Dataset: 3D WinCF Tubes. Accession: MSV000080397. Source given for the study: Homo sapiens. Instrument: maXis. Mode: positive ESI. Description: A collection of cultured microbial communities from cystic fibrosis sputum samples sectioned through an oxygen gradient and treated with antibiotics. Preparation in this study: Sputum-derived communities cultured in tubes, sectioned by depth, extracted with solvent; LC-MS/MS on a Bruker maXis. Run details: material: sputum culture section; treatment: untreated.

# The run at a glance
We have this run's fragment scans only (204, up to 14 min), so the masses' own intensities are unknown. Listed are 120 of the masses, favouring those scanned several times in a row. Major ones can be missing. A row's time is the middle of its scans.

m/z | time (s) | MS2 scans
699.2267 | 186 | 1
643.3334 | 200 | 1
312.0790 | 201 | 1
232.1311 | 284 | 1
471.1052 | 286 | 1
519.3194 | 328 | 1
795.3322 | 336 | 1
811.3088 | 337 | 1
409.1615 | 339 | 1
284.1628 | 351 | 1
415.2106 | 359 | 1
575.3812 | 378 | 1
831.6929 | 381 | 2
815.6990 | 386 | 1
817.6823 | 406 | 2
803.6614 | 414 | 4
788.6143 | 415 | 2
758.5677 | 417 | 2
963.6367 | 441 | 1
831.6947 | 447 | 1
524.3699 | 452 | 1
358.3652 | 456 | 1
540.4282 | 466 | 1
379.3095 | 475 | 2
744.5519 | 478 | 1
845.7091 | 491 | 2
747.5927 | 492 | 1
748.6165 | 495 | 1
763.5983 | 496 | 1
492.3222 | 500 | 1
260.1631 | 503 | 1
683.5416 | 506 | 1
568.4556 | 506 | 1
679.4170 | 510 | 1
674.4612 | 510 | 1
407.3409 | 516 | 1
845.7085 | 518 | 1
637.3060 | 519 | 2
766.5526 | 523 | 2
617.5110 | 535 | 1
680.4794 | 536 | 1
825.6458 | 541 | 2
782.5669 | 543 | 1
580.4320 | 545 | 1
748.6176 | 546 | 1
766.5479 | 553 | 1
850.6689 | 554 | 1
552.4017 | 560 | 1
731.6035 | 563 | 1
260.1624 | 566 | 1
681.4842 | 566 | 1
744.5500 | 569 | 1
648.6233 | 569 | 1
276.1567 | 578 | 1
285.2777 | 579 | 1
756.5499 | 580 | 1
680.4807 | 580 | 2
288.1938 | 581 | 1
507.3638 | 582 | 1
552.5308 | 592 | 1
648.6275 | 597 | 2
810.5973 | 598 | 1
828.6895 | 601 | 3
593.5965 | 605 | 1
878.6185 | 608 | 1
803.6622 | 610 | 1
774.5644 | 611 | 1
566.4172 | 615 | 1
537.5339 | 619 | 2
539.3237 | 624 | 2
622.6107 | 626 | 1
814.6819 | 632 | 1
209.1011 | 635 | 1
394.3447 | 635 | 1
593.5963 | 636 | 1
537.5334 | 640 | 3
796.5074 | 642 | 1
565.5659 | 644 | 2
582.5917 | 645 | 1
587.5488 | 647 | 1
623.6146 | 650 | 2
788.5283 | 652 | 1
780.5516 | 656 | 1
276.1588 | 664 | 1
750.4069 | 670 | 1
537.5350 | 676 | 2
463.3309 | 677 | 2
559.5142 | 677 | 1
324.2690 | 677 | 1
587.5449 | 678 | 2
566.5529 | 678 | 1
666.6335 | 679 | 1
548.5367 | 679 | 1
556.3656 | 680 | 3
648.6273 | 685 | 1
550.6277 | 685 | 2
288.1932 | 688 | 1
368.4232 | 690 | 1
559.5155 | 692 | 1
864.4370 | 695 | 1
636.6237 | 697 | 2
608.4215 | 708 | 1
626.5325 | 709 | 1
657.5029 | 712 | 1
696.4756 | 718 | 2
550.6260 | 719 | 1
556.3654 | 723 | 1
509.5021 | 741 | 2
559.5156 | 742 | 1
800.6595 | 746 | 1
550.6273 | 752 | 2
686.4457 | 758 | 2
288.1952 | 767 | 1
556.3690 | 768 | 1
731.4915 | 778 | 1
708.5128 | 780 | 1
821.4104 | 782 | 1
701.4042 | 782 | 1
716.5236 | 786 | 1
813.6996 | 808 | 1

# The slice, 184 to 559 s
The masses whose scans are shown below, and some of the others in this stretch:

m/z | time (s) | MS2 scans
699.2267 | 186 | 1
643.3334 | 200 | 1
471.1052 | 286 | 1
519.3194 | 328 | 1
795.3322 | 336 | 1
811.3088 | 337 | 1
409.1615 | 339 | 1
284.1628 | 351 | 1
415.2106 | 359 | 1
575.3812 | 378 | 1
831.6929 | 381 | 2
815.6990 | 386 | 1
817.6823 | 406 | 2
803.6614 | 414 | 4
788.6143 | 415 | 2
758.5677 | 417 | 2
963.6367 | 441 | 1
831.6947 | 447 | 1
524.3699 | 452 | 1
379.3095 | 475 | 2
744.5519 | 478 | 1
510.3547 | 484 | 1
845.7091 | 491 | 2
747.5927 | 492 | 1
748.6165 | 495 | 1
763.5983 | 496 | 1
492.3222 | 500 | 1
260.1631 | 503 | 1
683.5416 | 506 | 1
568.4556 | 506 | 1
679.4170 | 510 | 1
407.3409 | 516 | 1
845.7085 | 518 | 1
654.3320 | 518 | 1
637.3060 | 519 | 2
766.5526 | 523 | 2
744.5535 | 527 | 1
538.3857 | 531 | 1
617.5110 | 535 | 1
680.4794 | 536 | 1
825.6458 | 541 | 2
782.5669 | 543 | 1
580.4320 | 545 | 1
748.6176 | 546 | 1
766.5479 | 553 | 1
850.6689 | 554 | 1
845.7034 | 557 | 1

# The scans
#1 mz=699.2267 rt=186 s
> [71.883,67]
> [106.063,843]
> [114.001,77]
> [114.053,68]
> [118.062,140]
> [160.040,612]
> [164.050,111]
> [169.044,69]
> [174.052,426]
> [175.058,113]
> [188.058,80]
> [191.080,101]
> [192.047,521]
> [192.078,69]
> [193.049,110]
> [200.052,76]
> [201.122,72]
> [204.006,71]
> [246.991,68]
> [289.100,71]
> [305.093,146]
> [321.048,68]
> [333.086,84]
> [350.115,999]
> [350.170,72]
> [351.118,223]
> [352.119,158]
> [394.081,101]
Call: Ion formula C32H39N6O8S2+; adduct and structure open. Estimated probability 1.00.
Peak assignments: 114.001: C4H4NOS+; 191.080: C10H11N2O2+; 192.047: C10H10NOS+; 201.122: C9H17N2O3+

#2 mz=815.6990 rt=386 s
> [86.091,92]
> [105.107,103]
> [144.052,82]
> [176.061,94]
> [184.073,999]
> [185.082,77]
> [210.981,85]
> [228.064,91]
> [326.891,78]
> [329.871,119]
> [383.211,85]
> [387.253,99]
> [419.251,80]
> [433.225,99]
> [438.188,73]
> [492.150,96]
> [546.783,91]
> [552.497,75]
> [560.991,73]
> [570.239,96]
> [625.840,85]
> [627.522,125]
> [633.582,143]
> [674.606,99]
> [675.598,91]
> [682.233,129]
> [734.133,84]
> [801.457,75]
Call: Fragments are those of a sphingomyelin. Mass fits SM 42:1;O2, C47H95N2O6P, as [M+H]+. Only the total of carbons and double bonds is known.
Peak assignments: 627.522: C36H72N2O4P+; 675.598: C40H84O5P+

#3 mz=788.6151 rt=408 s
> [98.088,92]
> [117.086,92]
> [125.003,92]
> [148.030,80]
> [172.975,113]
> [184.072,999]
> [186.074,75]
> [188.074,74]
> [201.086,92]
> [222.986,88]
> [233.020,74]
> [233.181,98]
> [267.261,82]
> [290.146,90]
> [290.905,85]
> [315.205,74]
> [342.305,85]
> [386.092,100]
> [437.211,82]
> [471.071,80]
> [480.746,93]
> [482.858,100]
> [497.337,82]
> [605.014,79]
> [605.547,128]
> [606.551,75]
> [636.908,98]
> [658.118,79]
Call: Lipid: PC 36:1 (C44H86NO8P, [M+H]+).
Peak assignments: 233.020: C8H10O6P+; 315.205: C17H32O3P+; 605.547: C39H73O4+

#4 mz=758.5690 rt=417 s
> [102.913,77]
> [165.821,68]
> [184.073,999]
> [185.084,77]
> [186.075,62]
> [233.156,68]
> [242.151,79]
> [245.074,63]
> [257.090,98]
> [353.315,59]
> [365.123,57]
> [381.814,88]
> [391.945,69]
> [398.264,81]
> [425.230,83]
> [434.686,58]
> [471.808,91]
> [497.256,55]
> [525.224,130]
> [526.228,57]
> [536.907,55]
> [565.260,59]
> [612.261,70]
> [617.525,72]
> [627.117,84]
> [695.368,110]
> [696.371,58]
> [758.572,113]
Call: phosphatidylcholine; PC 34:2; C42H80NO8P; [M+H]+. Sum composition; the individual chains are not resolved.
Peak assignments: 242.151: C9H25NO4P+; 398.264: C18H41NO6P+; 425.230: C19H38O8P+; 617.525: C36H74O5P+; 758.572: C42H81NO8P+ precursor

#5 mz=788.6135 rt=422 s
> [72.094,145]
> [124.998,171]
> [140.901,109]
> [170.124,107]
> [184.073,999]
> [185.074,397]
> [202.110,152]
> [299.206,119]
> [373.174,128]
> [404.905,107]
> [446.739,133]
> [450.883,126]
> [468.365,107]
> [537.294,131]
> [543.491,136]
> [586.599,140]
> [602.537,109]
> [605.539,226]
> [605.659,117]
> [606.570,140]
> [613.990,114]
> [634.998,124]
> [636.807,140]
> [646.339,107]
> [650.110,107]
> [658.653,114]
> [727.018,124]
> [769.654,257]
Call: phosphatidylcholine; PC 36:1; C44H86NO8P; [M+H]+.
Peak assignments: 373.174: C18H30O6P+; 468.365: C27H50NO5+; 543.491: C33H68O3P+; 605.659: C42H85O+

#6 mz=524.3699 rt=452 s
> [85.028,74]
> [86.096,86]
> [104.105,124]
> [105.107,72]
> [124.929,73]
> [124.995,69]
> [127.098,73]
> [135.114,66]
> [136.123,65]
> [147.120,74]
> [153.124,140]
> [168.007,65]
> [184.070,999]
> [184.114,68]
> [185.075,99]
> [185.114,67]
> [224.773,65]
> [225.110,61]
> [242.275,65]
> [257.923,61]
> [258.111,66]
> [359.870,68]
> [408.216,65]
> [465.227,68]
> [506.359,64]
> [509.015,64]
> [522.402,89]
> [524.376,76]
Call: Ion formula C26H55NO7P+; adduct and structure open.

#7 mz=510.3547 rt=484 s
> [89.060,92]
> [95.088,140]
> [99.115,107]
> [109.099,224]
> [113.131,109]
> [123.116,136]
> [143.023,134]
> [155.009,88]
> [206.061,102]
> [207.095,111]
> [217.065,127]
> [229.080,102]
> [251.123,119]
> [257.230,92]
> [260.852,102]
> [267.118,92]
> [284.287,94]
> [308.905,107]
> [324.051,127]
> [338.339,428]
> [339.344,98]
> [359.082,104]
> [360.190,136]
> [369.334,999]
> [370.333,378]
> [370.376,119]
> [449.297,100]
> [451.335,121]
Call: Level 3: LPE 20:0 | C25H52NO7P | [M+H]+.
Peak assignments: 113.131: C8H17+; 123.116: C9H15+; 155.009: C3H8O5P+; 338.339: C22H44NO+; 369.334: C23H45O3+; 370.333: C22H44NO3+; 449.297: C23H46O6P+

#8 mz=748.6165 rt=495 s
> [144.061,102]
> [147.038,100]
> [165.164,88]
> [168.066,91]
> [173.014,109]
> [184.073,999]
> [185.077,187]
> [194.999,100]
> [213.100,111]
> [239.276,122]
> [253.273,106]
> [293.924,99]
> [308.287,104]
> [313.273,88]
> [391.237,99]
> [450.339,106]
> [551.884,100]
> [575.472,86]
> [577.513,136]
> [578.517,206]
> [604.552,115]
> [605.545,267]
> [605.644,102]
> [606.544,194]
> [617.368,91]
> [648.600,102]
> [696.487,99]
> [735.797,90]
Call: Lipid: PC O-34:0 (C42H86NO7P, [M+H]+).
Peak assignments: 165.164: C12H21+; 168.066: C8H10NO3+; 313.273: C19H37O3+; 648.600: C38H83NO4P+

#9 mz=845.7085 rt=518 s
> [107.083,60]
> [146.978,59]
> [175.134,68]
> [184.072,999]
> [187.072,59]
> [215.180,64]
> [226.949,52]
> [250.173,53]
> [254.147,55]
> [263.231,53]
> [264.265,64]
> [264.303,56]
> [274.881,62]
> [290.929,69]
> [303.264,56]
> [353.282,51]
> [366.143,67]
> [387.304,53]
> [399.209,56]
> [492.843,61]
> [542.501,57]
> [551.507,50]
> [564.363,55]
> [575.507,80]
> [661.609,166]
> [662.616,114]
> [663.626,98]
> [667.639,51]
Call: A weak lead: PC O-40:2, C48H94NO7P, [M+NH4]+. Estimated probability 0.70.
Peak assignments: 215.180: C16H23+; 263.231: C13H31N2O3+; 303.264: C16H35N2O3+; 667.639: C46H83O2+

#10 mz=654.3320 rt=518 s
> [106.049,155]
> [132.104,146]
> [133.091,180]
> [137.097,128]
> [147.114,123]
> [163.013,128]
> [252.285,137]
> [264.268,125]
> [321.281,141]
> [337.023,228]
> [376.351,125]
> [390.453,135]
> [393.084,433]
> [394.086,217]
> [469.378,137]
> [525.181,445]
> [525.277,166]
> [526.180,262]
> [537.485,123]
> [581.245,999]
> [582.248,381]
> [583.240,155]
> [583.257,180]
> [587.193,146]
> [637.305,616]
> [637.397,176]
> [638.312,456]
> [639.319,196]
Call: Best ion formula, uncertain: C33H54NO8P2+. This spectrum alone may not be enough to confirm it. Estimated probability 0.68.
Chance of each structure for C33H50O8P2 [M+NH4]+: 34% CC(C)(C)c1ccc(OP2(=O)OCC3(CO2)COP(=O)(Oc2ccc(C(C)(C)C)cc2C(C)(C)C)OC3)c(C(C)(C)C)c1; 66% something else
Peak assignments: 264.268: C18H34N+; 393.084: C15H23O8P2+; 525.181: C25H35O8P2+; 525.277: C31H42O5P+; 581.245: C29H43O8P2+; 583.257: C29H45O8P2+; 637.305: C33H51O8P2+

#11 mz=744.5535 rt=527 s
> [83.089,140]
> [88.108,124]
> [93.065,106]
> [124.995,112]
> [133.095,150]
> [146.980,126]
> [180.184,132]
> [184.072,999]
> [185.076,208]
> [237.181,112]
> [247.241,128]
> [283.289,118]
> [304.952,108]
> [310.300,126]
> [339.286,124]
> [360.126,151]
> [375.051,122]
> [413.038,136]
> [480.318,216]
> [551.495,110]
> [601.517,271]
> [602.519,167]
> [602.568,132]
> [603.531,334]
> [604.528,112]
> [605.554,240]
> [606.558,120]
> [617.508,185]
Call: Best ion formula, uncertain: C41H79NO8P+. Estimated probability 0.74.
Peak assignments: 247.241: C18H31+; 339.286: C21H39O3+; 601.517: C39H69O4+; 602.568: C36H76NO5+; 603.531: C39H71O4+; 604.528: C38H70NO4+

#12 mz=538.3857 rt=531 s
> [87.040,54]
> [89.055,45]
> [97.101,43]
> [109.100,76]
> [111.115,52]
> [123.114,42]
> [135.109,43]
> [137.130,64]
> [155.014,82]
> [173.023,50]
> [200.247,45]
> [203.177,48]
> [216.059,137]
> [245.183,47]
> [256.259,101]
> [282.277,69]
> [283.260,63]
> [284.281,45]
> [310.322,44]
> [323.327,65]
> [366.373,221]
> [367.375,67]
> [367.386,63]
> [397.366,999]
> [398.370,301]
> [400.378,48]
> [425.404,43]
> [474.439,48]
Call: Fragments are those of a lysophosphatidylethanolamine. Mass fits LPE 22:0, C27H56NO7P, as [M+H]+.
Peak assignments: 97.101: C7H13+; 109.100: C8H13+; 203.177: C15H23+; 282.277: C18H36NO+; 323.327: C22H43O+; 366.373: C24H48NO+; 397.366: C25H49O3+; 400.378: C24H50NO3+

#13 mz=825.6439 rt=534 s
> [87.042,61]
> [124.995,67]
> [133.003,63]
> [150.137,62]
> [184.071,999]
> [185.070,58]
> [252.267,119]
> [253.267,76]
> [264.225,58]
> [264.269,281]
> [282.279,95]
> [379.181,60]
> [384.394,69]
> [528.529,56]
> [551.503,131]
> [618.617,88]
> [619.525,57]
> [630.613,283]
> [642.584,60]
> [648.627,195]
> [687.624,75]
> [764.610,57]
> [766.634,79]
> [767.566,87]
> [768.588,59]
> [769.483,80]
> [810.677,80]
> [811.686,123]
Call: Best ion formula, uncertain: C47H90N2O7P+.
Peak assignments: 185.070: C11H9N2O+; 252.267: C17H34N+; 264.269: C18H34N+; 282.279: C18H36NO+; 618.617: C41H80NO2+; 648.627: C42H82NO3+; 767.566: C43H80N2O7P+; 768.588: C44H83NO7P+

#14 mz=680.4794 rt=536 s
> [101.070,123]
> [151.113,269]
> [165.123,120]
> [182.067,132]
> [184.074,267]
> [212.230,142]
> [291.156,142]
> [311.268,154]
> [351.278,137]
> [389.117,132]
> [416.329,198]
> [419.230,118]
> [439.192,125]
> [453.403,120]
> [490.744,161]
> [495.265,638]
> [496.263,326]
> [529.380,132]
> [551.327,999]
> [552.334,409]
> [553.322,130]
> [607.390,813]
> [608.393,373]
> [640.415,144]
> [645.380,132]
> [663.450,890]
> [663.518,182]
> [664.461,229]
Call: Best ion formula, uncertain: C42H67NO4P+. Estimated probability 0.57.
Peak assignments: 419.230: C24H36O4P+; 495.265: C30H40O4P+; 496.263: C29H39NO4P+; 551.327: C34H48O4P+; 607.390: C38H56O4P+; 663.450: C42H64O4P+

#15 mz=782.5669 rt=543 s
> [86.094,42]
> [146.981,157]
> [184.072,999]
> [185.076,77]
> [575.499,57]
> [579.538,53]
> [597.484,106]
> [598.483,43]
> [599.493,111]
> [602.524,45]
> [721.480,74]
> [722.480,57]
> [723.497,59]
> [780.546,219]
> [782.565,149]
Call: Best ion formula, uncertain: C44H81NO8P+. Estimated probability 0.70. Class: Glycerophospholipids.
Peak assignments: 575.499: C37H67O4+; 723.497: C41H72O8P+; 782.565: C44H81NO8P+ precursor

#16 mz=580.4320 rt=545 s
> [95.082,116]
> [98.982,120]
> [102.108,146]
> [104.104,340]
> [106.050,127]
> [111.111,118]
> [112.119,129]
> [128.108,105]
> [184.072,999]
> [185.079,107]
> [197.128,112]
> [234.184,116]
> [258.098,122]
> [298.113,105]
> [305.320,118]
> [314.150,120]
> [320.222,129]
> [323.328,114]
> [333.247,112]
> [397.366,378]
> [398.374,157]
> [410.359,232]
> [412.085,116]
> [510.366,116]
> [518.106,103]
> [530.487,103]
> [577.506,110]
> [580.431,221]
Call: Best ion formula, uncertain: C30H63NO7P+. Estimated probability 0.57.
Peak assignments: 106.050: C3H8NO3+; 185.079: C9H13O4+; 234.184: C15H24NO+; 305.320: C22H41+; 323.328: C22H43O+; 397.366: C25H49O3+; 410.359: C25H48NO3+; 580.431: C30H63NO7P+ precursor

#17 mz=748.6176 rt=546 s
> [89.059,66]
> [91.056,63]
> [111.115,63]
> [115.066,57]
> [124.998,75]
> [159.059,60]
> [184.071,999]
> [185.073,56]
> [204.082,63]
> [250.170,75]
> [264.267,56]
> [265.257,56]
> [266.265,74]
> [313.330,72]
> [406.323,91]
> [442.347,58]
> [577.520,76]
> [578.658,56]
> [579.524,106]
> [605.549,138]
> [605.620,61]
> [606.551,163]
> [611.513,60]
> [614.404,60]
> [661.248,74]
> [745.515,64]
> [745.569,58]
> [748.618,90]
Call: ether phosphatidylcholine; PC O-34:0; C42H86NO7P; [M+H]+.
Peak assignments: 264.267: C18H34N+; 578.658: C40H84N+; 605.549: C39H73O4+; 605.620: C41H81O2+; 606.551: C35H77NO4P+; 748.618: C42H87NO7P+ precursor

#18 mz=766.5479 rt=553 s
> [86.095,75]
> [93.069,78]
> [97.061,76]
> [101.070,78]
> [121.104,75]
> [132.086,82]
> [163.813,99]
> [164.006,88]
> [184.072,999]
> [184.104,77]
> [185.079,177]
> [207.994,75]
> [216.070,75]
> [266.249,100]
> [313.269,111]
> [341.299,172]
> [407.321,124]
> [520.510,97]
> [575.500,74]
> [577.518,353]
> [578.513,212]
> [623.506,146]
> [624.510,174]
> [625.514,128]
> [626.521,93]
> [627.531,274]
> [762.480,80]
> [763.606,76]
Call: Small ions: 101.070 C4H9N2O+, 86.095 C5H12N+.

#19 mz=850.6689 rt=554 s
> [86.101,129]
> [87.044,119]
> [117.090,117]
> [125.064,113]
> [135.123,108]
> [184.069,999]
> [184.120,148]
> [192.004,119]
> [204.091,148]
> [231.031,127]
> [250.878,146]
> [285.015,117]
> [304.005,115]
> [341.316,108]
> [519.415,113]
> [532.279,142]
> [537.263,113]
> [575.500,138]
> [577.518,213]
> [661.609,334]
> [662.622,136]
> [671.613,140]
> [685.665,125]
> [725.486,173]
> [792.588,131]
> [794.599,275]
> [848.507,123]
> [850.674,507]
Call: Best ion formula, uncertain: C50H93NO7P+.

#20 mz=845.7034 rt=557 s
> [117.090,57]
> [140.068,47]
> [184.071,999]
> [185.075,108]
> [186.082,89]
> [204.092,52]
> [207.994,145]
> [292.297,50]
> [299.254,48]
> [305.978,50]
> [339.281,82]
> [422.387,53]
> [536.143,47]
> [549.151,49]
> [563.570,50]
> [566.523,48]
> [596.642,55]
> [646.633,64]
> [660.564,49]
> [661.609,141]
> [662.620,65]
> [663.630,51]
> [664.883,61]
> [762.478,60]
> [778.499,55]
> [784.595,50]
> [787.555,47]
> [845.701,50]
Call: Best ion formula, uncertain: C48H98N2O7P+. This scan alone may not settle the call. Estimated probability 0.72.
Peak assignments: 117.090: C6H13O2+; 292.297: C20H38N+; 299.254: C18H35O3+; 660.564: C38H79NO5P+; 845.701: C48H98N2O7P+ precursor

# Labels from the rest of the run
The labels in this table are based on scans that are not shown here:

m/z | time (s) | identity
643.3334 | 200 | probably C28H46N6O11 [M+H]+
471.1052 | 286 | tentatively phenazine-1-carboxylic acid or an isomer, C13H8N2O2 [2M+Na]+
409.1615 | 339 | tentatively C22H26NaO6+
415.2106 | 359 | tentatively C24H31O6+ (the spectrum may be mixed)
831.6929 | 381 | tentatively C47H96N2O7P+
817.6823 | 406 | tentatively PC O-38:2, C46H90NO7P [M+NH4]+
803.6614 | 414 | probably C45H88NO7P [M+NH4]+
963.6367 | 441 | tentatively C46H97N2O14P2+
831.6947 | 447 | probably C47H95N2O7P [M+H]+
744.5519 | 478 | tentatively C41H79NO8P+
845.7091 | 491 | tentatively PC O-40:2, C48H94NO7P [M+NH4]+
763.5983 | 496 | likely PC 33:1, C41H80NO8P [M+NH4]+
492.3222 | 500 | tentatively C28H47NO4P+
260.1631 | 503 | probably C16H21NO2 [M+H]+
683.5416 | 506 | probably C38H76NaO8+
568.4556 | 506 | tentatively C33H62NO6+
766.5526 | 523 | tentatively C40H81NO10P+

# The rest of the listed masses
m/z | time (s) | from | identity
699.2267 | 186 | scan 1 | C32H39N6O8S2+
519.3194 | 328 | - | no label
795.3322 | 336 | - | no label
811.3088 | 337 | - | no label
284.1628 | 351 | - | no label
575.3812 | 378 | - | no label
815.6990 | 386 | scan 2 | SM 42:1;O2, C47H95N2O6P [M+H]+
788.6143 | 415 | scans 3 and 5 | PC 36:1, C44H86NO8P [M+H]+
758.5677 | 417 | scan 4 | PC 34:2, C42H80NO8P [M+H]+
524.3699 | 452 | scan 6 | probably C26H55NO7P+
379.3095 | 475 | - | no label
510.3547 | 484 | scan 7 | LPE 20:0, C25H52NO7P [M+H]+
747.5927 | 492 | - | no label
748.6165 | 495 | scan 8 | PC O-34:0, C42H86NO7P [M+H]+
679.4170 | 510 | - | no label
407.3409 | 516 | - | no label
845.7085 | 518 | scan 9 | tentatively PC O-40:2, C48H94NO7P [M+NH4]+
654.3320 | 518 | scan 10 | tentatively C33H54NO8P2+
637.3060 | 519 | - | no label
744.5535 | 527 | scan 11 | tentatively C41H79NO8P+
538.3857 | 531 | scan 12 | LPE 22:0, C27H56NO7P [M+H]+
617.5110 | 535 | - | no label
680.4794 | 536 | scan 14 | tentatively C42H67NO4P+
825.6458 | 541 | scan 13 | tentatively C47H90N2O7P+
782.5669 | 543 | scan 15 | tentatively C44H81NO8P+
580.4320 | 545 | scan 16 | tentatively C30H63NO7P+
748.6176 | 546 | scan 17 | PC O-34:0, C42H86NO7P [M+H]+
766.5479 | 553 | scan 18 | no label
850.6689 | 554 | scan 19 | tentatively C50H93NO7P+
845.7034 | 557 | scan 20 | tentatively C48H98N2O7P+